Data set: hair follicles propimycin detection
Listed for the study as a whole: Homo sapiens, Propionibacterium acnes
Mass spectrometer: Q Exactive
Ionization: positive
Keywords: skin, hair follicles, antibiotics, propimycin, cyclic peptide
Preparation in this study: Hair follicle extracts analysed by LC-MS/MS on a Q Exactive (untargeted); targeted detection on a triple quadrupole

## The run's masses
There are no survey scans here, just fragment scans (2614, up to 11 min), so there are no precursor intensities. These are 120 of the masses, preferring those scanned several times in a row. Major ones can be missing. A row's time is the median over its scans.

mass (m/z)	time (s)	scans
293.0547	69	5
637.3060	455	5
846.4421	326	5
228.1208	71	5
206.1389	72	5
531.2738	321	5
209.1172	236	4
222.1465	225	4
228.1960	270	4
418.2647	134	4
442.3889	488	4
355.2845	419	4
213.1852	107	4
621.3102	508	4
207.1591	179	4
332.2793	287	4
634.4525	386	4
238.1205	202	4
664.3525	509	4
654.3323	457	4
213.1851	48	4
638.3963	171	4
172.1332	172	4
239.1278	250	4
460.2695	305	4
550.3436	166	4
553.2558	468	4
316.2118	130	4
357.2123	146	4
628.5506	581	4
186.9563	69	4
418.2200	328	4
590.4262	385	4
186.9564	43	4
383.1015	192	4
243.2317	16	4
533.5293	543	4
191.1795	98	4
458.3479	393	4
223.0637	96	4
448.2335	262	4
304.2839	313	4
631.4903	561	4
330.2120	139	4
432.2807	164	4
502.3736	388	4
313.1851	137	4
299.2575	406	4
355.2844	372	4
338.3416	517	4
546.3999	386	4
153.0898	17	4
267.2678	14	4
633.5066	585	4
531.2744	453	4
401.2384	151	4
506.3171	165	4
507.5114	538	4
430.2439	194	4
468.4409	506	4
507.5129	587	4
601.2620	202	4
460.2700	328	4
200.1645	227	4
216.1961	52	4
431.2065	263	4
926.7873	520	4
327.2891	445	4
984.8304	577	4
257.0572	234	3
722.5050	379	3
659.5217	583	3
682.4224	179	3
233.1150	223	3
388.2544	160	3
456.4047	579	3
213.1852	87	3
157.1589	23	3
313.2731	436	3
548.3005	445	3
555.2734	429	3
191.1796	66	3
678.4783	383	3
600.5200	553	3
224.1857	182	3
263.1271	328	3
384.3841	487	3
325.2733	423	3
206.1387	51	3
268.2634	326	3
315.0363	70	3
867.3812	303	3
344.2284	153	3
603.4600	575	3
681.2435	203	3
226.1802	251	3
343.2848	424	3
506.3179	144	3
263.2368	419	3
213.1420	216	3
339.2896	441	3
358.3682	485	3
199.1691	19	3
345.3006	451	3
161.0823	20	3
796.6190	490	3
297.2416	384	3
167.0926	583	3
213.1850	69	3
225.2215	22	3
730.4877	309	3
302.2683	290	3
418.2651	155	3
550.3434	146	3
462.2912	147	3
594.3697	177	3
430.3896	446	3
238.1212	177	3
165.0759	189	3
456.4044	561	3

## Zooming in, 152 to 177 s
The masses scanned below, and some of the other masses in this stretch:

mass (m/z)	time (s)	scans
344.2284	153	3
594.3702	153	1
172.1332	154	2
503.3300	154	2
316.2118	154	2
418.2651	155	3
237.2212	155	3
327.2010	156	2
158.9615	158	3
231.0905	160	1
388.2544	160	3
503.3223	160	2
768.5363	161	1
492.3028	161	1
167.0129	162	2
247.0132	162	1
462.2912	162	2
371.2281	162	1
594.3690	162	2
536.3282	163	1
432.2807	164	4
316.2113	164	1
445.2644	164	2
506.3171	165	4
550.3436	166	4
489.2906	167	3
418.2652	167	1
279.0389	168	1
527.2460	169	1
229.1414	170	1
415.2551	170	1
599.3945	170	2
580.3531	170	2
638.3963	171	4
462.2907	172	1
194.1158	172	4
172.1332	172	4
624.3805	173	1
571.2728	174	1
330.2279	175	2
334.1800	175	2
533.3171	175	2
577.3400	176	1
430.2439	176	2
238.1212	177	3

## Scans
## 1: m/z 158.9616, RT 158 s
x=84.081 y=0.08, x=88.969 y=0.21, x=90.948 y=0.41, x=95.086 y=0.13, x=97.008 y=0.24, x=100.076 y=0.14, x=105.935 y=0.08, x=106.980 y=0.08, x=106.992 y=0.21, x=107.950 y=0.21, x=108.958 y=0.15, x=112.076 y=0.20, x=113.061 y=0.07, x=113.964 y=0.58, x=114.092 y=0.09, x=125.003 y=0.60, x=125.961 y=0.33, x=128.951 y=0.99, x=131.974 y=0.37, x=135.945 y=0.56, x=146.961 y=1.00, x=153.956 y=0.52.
Likely salt cluster ion. Confidence 0.80.

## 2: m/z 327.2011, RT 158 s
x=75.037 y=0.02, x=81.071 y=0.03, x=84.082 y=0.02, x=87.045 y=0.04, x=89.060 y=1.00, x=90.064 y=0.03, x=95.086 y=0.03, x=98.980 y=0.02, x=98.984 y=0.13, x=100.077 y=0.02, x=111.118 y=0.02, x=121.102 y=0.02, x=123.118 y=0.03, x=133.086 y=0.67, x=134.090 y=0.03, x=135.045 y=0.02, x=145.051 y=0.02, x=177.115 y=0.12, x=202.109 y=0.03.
Likely heptaethylene glycol, OCCOCCOCCOCCOCCOCCOCCO (C14H30O8, [M+H]+). Confidence 0.89. Likely class: Organooxygen compounds. A better scan would help confirm this.
Candidates for C14H30O8 [M+H]+, with the chance of each: heptaethylene glycol, OCCOCCOCCOCCOCCOCCOCCO 0.89; something else 0.11
Annotated peaks: 89.060 = C4H9O2+; 133.086 = C6H13O3+

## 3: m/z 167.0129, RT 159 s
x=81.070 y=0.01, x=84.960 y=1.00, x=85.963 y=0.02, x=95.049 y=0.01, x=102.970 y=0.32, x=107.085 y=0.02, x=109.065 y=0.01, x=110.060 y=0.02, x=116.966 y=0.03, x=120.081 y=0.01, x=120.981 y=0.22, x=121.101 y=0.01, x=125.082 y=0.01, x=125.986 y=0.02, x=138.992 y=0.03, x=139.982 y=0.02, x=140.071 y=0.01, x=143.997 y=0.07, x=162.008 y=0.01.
Likely inorganic or metal-containing ion. Confidence 0.80.

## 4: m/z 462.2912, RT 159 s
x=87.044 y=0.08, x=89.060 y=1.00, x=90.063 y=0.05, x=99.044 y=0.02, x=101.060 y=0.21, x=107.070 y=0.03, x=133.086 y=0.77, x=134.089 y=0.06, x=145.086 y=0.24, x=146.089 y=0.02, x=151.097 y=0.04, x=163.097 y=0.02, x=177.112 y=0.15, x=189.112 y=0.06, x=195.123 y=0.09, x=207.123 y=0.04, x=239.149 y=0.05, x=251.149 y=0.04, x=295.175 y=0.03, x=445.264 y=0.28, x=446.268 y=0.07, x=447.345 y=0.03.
Likely formula C19H40O11 ([M+NH4]+, ion C19H44NO11+). Confidence 0.95.
Candidates for C19H40O11 [M+NH4]+, with the chance of each: OCCOCCOCCOCCOCCOCCOCCOCCOCC(O)CO (in silico) 0.08; OCCOCCOCCOCCOCCOCCOCCOCCOCCOCO 0.03; something else 0.89
Annotated peaks: 87.044 = C4H7O2+; 89.060 = C4H9O2+; 101.060 = C5H9O2+; 133.086 = C6H13O3+; 145.086 = C7H13O3+; 177.112 = C8H17O4+; 189.112 = C9H17O4+; 195.123 = C8H19O5+; 207.123 = C9H19O5+; 239.149 = C10H23O6+; 445.264 = C19H41O11+ (NH3 lost)

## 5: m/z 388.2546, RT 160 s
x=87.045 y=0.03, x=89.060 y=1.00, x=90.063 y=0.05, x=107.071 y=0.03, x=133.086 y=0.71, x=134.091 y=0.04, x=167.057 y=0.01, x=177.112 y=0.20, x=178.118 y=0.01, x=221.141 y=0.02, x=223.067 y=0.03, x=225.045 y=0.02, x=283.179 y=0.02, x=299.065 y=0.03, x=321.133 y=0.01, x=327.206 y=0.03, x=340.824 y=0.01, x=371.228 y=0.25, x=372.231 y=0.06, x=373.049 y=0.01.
Likely Octaethylene glycol, OCCOCCOCCOCCOCCOCCOCCOCCO (C16H34O9, [M+NH4]+). Confidence 0.90. Likely class: Organooxygen compounds.
Candidates for C16H34O9 [M+NH4]+, with the chance of each: Octaethylene glycol, OCCOCCOCCOCCOCCOCCOCCOCCO 0.90; something else 0.10
Annotated peaks: 89.060 = C4H9O2+; 133.086 = C6H13O3+; 177.112 = C8H17O4+; 371.228 = C16H35O9+ (NH3 lost)

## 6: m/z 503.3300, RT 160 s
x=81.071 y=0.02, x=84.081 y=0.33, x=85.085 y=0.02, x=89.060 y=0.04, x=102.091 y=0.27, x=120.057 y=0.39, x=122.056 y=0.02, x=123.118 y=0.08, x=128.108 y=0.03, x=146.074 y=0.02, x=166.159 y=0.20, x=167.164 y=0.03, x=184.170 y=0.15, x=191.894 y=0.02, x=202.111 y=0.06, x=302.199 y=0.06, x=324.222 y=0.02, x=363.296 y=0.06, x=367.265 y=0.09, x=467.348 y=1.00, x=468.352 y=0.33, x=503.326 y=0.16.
By mass alone: 166.159 C11H20N+, 102.091 C5H12NO+, 84.081 C5H10N+.

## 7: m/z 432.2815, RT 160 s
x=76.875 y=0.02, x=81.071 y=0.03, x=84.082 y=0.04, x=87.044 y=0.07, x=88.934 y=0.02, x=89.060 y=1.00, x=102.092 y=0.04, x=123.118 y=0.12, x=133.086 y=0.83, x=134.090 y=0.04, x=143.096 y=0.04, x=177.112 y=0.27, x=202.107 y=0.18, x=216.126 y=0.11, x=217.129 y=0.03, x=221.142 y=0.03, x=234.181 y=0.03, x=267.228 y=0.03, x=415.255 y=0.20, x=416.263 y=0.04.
Likely Nonaethylene glycol, OCCOCCOCCOCCOCCOCCOCCOCCOCCO (C18H38O10, [M+NH4]+). Confidence 0.85.
Candidates for C18H38O10 [M+NH4]+, with the chance of each: Nonaethylene glycol, OCCOCCOCCOCCOCCOCCOCCOCCOCCO 0.85; something else 0.15
Annotated peaks: 87.044 = C4H7O2+; 89.060 = C4H9O2+; 133.086 = C6H13O3+; 177.112 = C8H17O4+; 202.107 = C9H16NO4+; 415.255 = C18H39O10+ (NH3 lost)

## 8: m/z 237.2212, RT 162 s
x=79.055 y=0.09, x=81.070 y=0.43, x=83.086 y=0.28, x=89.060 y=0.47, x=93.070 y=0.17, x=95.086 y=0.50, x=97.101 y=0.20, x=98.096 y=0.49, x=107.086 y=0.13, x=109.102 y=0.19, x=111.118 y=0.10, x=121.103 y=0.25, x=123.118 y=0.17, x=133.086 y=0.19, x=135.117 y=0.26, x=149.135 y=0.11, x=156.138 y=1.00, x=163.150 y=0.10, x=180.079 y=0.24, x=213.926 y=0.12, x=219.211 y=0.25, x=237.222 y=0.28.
Composition C16H29O+; not identified further. A better scan would help confirm this.

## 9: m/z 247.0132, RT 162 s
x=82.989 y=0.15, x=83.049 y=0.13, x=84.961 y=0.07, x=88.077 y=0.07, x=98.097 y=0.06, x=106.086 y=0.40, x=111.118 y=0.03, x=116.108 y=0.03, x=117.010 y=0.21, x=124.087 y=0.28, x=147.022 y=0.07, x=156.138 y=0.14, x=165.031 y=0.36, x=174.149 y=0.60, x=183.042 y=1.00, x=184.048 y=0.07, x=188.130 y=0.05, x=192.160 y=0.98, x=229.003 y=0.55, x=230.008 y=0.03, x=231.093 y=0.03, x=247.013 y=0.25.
Best ion formula, uncertain: C5H13O7P2+.

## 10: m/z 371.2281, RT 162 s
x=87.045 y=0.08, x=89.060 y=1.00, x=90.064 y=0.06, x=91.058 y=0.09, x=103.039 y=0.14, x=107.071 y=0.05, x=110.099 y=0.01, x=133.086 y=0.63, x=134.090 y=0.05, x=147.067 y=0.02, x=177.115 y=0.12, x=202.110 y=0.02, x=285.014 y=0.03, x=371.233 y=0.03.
Comes out with scan 5, and together they fit one molecule, C16H34O9, as [M+NH4]+ there and [M+H]+ here. C16H34O9, seen as [M+H]+; assigned to Octaethylene glycol, OCCOCCOCCOCCOCCOCCOCCOCCO. Confidence 0.90. Likely class: Organooxygen compounds.
Candidates for C16H34O9 [M+H]+, with the chance of each: Octaethylene glycol, OCCOCCOCCOCCOCCOCCOCCOCCO 0.90; something else 0.10
Annotated peaks: 87.045 = C4H7O2+; 89.060 = C4H9O2+; 103.039 = C4H7O3+; 133.086 = C6H13O3+

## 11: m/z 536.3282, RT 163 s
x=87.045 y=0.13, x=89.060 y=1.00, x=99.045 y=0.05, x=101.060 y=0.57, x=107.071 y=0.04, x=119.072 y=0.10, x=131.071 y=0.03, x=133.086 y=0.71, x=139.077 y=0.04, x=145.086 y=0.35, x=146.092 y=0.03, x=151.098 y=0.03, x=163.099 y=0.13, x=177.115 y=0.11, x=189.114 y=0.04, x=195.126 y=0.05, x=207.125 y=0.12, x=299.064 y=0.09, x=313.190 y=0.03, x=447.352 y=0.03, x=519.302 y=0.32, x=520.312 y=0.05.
Likely formula C22H46O13 ([M+NH4]+, ion C22H50NO13+). Confidence 0.86.
Candidates for C22H46O13 [M+NH4]+, with the chance of each: OCCOCCOCCOCCOCC(O)COCC(O)COCCOCCOCCOCCO (in silico) 0.09; OCCOCCOCCOCC(O)COCCOCCOCC(O)COCCOCCOCCO (in silico) 0.05; OCCOCC(COCCO)(COCCO)COCC(COCCO)(COCCO)COCCO 0.03; something else 0.83
Annotated peaks: 87.045 = C4H7O2+; 89.060 = C4H9O2+; 99.045 = C5H7O2+; 101.060 = C5H9O2+; 107.071 = C4H11O3+; 133.086 = C6H13O3+; 145.086 = C7H13O3+; 163.099 = C10H13NO+•; 177.115 = C11H15NO+•; 207.125 = C12H17NO2+•; 519.302 = C22H47O13+ (NH3 lost)

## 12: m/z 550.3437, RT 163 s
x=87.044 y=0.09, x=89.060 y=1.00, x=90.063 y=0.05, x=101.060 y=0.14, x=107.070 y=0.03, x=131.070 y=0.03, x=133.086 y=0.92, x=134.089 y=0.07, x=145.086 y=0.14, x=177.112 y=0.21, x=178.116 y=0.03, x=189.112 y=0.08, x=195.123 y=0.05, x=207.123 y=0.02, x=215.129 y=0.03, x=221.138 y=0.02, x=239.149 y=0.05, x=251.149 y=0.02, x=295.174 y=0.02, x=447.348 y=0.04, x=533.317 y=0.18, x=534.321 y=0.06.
Tentatively OCCOCCOCCOCC(COCCOCCO)(COCCOCCO)COCCOCCO or a related isomer (C23H48O13, [M+NH4]+). Confidence 0.51.
Annotated peaks: 87.044 = C4H7O2+; 89.060 = C4H9O2+; 101.060 = C5H9O2+; 133.086 = C6H13O3+; 145.086 = C7H13O3+; 177.112 = C8H17O4+; 189.112 = C9H17O4+; 195.123 = C8H19O5+; 239.149 = C10H23O6+; 533.317 = C23H49O13+ (NH3 lost)

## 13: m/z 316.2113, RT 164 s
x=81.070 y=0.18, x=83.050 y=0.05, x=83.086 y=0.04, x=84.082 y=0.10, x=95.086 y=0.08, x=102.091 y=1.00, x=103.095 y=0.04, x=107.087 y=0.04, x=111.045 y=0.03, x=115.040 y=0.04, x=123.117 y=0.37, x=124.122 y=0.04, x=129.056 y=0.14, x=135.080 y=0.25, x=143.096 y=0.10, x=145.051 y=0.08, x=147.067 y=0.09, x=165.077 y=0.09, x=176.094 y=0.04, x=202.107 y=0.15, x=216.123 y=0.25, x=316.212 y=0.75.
Best ion formula, uncertain: C16H30NO5+. Confidence 0.58.
Candidates for C16H29NO5 [M+H]+, with the chance of each: COC(=O)CCC(=O)OCCN1C(C)(C)CC(O)CC1(C)C 0.39; something else 0.61
Annotated peaks: 81.070 = C6H9+; 83.050 = C5H7O+; 84.082 = C5H10N+; 95.086 = C7H11+; 102.091 = C5H12NO+; 135.080 = C9H11O+; 202.107 = C9H16NO4+; 216.123 = C10H18NO4+; 316.212 = C16H30NO5+ precursor

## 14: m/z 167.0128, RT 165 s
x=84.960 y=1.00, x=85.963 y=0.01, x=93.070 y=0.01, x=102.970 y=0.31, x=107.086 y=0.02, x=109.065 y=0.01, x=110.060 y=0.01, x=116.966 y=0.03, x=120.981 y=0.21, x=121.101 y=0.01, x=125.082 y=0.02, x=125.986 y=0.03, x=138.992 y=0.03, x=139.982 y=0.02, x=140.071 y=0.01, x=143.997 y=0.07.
Likely inorganic or metal-containing ion. Confidence 0.80.

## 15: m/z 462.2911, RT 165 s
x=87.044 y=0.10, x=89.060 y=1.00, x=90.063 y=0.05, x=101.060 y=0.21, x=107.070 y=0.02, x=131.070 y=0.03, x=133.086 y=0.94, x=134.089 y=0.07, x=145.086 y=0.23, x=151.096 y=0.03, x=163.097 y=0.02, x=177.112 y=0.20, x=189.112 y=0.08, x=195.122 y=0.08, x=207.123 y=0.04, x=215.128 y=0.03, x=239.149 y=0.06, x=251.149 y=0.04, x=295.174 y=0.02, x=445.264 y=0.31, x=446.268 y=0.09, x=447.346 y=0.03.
Likely formula C19H40O11 ([M+NH4]+, ion C19H44NO11+). Confidence 0.95.
Candidates for C19H40O11 [M+NH4]+, with the chance of each: OCCOCCOCCOCCOCCOCCOCCOCCOCC(O)CO (in silico) 0.08; OCCOCCOCCOCCOCCOCCOCCOCCOCCOCO 0.03; something else 0.89
Annotated peaks: 87.044 = C4H7O2+; 89.060 = C4H9O2+; 101.060 = C5H9O2+; 133.086 = C6H13O3+; 145.086 = C7H13O3+; 177.112 = C8H17O4+; 189.112 = C9H17O4+; 195.122 = C8H19O5+; 239.149 = C10H23O6+; 251.149 = C11H23O6+; 445.264 = C19H41O11+ (NH3 lost)

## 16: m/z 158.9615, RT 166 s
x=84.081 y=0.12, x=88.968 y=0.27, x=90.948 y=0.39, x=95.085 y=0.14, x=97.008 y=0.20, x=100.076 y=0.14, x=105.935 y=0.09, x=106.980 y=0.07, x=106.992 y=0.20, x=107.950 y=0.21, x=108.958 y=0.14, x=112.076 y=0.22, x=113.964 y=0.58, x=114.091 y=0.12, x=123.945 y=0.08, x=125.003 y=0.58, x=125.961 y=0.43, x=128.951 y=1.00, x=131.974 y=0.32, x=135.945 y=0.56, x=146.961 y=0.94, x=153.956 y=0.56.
Likely salt cluster ion. Confidence 0.80.

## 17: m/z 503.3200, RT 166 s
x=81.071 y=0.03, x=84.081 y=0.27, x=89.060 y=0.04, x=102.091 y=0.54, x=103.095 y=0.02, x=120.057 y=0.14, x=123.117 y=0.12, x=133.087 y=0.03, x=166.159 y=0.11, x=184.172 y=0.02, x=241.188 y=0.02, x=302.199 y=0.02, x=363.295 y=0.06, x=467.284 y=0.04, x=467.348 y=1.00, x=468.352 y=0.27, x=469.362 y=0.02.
Best ion formula, uncertain: C21H47N2O11+. This ion alone may not settle the call. Some main peaks are unassigned, so the spectrum may be mixed.

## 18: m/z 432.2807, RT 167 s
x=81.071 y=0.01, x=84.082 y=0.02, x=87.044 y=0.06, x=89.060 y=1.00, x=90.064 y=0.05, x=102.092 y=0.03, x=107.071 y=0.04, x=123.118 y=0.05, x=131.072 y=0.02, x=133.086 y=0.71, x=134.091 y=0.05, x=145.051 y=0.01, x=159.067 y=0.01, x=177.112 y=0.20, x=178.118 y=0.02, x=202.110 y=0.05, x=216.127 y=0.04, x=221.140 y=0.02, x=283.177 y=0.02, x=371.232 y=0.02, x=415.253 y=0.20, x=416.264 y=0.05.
Likely Nonaethylene glycol, OCCOCCOCCOCCOCCOCCOCCOCCOCCO (C18H38O10, [M+NH4]+). Confidence 0.86.
Candidates for C18H38O10 [M+NH4]+, with the chance of each: Nonaethylene glycol, OCCOCCOCCOCCOCCOCCOCCOCCOCCO 0.86; something else 0.14
Annotated peaks: 87.044 = C4H7O2+; 89.060 = C4H9O2+; 133.086 = C6H13O3+; 177.112 = C8H17O4+; 415.253 = C18H39O10+ (NH3 lost)

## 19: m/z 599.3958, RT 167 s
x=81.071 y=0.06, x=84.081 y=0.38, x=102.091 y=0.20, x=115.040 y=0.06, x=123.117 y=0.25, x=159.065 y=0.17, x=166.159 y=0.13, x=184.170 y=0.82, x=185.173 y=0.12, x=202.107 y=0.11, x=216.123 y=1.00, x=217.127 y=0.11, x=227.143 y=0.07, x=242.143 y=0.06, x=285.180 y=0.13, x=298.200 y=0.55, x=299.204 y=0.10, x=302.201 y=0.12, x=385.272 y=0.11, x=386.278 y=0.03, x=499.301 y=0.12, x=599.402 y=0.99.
By mass alone: 166.159 C11H20N+, 102.091 C5H12NO+, 84.081 C5H10N+.

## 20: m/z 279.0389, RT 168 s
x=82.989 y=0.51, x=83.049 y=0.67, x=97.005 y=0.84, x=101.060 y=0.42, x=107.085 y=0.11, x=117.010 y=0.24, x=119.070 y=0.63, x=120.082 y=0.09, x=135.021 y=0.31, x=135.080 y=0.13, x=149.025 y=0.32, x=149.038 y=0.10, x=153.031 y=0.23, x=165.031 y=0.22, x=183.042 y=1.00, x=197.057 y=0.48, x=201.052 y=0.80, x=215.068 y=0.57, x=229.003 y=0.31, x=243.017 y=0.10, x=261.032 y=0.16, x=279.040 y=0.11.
Best ion formula, uncertain: C6H17O8P2+. Confidence 0.53.
Annotated peaks: 82.989 = H4O3P+; 83.049 = C5H7O+; 97.005 = CH6O3P+; 101.060 = C5H9O2+; 119.070 = C5H11O3+; 135.021 = C4H8O3P+; 153.031 = C4H10O4P+; 165.031 = C5H10O4P+; 183.042 = C5H12O5P+ (CH5O3P lost); 197.057 = C6H14O5P+ (H3O3P lost); 229.003 = C5H11O6P2+; 243.017 = C6H13O6P2+ (2 H2O lost); 279.040 = C6H17O8P2+ precursor

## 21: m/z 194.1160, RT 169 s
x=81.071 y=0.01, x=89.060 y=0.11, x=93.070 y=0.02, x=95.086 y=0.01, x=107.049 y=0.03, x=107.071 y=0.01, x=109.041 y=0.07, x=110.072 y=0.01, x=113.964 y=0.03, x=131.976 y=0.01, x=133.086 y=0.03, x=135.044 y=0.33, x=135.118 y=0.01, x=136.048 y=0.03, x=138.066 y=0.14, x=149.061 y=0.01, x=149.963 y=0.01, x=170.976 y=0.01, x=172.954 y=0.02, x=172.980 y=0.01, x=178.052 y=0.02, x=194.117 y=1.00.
By mass alone: 138.066 C6H8N3O+, 93.070 C7H9+, 89.060 C4H9O2+.

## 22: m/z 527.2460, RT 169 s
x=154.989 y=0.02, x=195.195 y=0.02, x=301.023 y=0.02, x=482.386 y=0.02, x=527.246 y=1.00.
Composition C21H44KO12+; not identified further. This ion alone may not settle the call.

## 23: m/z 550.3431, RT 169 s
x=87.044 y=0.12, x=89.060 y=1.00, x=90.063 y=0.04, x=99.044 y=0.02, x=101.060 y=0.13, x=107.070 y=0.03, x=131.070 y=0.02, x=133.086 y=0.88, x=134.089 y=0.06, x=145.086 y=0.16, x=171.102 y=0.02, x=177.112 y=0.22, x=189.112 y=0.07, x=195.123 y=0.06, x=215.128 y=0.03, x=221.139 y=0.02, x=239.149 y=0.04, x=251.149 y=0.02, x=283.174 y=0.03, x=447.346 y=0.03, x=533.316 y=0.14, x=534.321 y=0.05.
Tentatively OCCOCCOCCOCC(COCCOCCO)(COCCOCCO)COCCOCCO or a related isomer (C23H48O13, [M+NH4]+). Confidence 0.51.
Annotated peaks: 87.044 = C4H7O2+; 89.060 = C4H9O2+; 101.060 = C5H9O2+; 133.086 = C6H13O3+; 145.086 = C7H13O3+; 177.112 = C8H17O4+; 189.112 = C9H17O4+; 195.123 = C8H19O5+; 239.149 = C10H23O6+; 533.316 = C23H49O13+ (NH3 lost)

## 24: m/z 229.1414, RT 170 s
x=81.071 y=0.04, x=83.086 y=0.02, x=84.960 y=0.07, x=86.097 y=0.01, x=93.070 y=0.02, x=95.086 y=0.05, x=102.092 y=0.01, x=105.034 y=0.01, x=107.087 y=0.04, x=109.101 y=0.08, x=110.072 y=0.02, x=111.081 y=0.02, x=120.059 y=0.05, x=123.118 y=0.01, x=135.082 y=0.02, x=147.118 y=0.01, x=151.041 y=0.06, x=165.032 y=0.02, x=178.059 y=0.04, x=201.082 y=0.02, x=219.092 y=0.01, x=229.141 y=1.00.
By mass alone: 86.097 C5H12N+.

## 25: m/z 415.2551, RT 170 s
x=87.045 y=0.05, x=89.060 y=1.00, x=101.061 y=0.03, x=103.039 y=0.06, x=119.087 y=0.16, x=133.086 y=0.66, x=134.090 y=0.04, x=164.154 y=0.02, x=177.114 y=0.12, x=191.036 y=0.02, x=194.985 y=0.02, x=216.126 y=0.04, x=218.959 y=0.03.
Likely Nonaethylene glycol, OCCOCCOCCOCCOCCOCCOCCOCCOCCO (C18H38O10, [M+H]+). Confidence 0.88.
Candidates for C18H38O10 [M+H]+, with the chance of each: Nonaethylene glycol, OCCOCCOCCOCCOCCOCCOCCOCCOCCO 0.88; something else 0.12
Annotated peaks: 87.045 = C4H7O2+; 89.060 = C4H9O2+; 103.039 = C4H7O3+; 133.086 = C6H13O3+

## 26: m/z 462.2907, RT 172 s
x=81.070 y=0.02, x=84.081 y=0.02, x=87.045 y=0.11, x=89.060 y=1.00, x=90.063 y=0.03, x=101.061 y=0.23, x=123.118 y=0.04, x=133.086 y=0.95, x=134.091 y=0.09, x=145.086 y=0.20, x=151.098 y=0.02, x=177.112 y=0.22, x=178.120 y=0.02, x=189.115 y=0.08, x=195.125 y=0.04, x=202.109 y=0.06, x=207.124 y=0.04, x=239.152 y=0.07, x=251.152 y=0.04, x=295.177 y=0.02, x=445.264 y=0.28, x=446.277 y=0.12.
Likely formula C19H40O11 ([M+NH4]+, ion C19H44NO11+). Confidence 0.94.
Candidates for C19H40O11 [M+NH4]+, with the chance of each: OCCOCCOCCOCCOCCOCCOCCOCCOCC(O)CO (in silico) 0.08; OCCOCCOCCOCCOCCOCCOCCOCCOCCOCO 0.03; something else 0.89
Annotated peaks: 87.045 = C4H7O2+; 89.060 = C4H9O2+; 133.086 = C6H13O3+; 145.086 = C7H13O3+; 177.112 = C8H17O4+; 445.264 = C19H41O11+ (NH3 lost)

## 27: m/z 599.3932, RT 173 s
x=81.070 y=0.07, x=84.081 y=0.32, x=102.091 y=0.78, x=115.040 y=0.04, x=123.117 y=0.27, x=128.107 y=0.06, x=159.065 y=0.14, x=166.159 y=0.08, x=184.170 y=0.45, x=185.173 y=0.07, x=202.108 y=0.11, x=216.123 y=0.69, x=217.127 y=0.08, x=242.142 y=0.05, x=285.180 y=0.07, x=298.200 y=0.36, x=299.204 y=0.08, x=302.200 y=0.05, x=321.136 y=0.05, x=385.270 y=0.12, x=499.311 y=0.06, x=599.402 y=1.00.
By mass alone: 166.159 C11H20N+, 128.107 C7H14NO+, 102.091 C5H12NO+, 84.081 C5H10N+, 81.070 C6H9+.

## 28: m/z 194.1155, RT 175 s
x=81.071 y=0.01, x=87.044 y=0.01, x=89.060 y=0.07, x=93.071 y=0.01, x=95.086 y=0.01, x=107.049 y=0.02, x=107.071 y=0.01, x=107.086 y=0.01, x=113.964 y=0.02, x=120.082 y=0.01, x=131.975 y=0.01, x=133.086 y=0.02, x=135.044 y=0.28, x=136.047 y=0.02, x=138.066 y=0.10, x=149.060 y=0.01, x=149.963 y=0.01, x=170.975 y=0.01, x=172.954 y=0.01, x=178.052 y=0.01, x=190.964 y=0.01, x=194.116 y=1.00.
Composition C9H17NNaO2+; not identified further. This ion alone may not settle the call.

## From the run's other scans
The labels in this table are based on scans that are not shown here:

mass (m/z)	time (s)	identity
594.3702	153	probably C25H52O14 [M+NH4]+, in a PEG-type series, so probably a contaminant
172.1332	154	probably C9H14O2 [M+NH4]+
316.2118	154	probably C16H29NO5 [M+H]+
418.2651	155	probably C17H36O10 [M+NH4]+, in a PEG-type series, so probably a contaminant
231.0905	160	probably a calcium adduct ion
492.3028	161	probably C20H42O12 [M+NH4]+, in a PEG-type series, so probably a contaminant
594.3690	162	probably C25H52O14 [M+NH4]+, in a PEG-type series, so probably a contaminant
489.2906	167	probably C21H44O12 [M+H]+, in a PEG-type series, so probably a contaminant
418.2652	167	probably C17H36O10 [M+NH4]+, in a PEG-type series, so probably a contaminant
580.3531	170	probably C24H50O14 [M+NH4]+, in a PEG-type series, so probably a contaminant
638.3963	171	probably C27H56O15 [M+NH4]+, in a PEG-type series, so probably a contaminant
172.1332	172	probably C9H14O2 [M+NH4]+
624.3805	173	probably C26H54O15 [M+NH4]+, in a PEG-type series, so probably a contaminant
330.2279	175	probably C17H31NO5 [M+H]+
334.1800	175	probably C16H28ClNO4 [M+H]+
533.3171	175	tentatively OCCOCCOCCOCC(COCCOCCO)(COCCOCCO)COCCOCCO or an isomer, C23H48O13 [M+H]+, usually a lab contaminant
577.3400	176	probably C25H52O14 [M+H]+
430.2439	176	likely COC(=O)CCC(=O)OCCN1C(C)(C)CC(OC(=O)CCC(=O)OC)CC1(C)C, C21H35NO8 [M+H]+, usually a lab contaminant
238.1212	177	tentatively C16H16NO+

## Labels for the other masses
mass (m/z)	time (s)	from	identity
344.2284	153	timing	probably [M+NH4]+ of the molecule that gives 327.2010 (likely heptaethylene glycol), usually a lab contaminant
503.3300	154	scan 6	unassigned
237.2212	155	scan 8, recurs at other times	probably C16H29O+ (perhaps background, or a peak's tail)
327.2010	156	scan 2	likely heptaethylene glycol, C14H30O8 [M+H]+, usually a lab contaminant
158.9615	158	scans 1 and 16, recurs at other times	probably a salt cluster ion (perhaps background, or a peak's tail)
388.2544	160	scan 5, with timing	probably [M+NH4]+ of the molecule that gives 371.2281 (Octaethylene glycol), usually a lab contaminant
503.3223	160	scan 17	tentatively C21H47N2O11+ (the spectrum may be mixed)
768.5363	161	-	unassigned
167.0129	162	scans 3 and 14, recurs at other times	probably an inorganic or metal-containing ion (perhaps background, or a peak's tail)
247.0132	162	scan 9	tentatively C5H13O7P2+
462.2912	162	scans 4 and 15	probably C19H40O11 [M+NH4]+, in a PEG-type series, so probably a contaminant
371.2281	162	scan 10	Octaethylene glycol, C16H34O9 [M+H]+, usually a lab contaminant
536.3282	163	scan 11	probably C22H46O13 [M+NH4]+, in a PEG-type series, so probably a contaminant
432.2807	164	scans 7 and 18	likely Nonaethylene glycol, C18H38O10 [M+NH4]+, usually a lab contaminant
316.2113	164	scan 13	tentatively C16H30NO5+
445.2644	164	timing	probably [M+H]+ of the molecule that gives 462.2912 (C19H40O11), in a PEG-type series, so probably a contaminant
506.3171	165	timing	probably [M+NH4]+ of the molecule that gives 489.2906 (C21H44O12), in a PEG-type series, so probably a contaminant
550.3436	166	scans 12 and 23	tentatively OCCOCCOCCOCC(COCCOCCO)(COCCOCCO)COCCOCCO or an isomer, C23H48O13 [M+NH4]+, usually a lab contaminant
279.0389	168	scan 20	tentatively C6H17O8P2+
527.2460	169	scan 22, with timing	probably [M+K]+ of the molecule that gives 489.2906 (C21H44O12), in a PEG-type series, so probably a contaminant
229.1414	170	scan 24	unassigned
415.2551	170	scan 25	likely Nonaethylene glycol, C18H38O10 [M+H]+, usually a lab contaminant
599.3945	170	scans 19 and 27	unassigned
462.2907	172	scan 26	probably C19H40O11 [M+NH4]+, in a PEG-type series, so probably a contaminant
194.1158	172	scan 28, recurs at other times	probably C9H17NNaO2+ (perhaps background, or a peak's tail)
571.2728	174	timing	probably [M+K]+ of the molecule that gives 533.3171 (tentatively OCCOCCOCCOCC(COCCOCCO)(COCCOCCO)COCCOCCO or an isomer), usually a lab contaminant

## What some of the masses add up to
- At 156 s, 2 masses probably come from one molecule, likely heptaethylene glycol (C14H30O8), usually a lab contaminant: 327.2010 [M+H]+ and 344.2284 [M+NH4]+.
- At 162 s, 2 masses probably come from one molecule, C19H40O11, in a PEG-type series, so probably a contaminant: 462.2912 [M+NH4]+ and 445.2644 [M+H]+.
- At 162 s, 2 masses probably come from one molecule, Octaethylene glycol (C16H34O9), usually a lab contaminant: 371.2281 [M+H]+ and 388.2544 [M+NH4]+.
- At 167 s, 3 masses probably come from one molecule, C21H44O12, in a PEG-type series, so probably a contaminant: 489.2906 [M+H]+, 506.3171 [M+NH4]+ and 527.2460 [M+K]+.
- At 175 s, 2 masses probably come from one molecule, tentatively OCCOCCOCCOCC(COCCOCCO)(COCCOCCO)COCCOCCO or an isomer (C23H48O13), usually a lab contaminant: 533.3171 [M+H]+ and 571.2728 [M+K]+.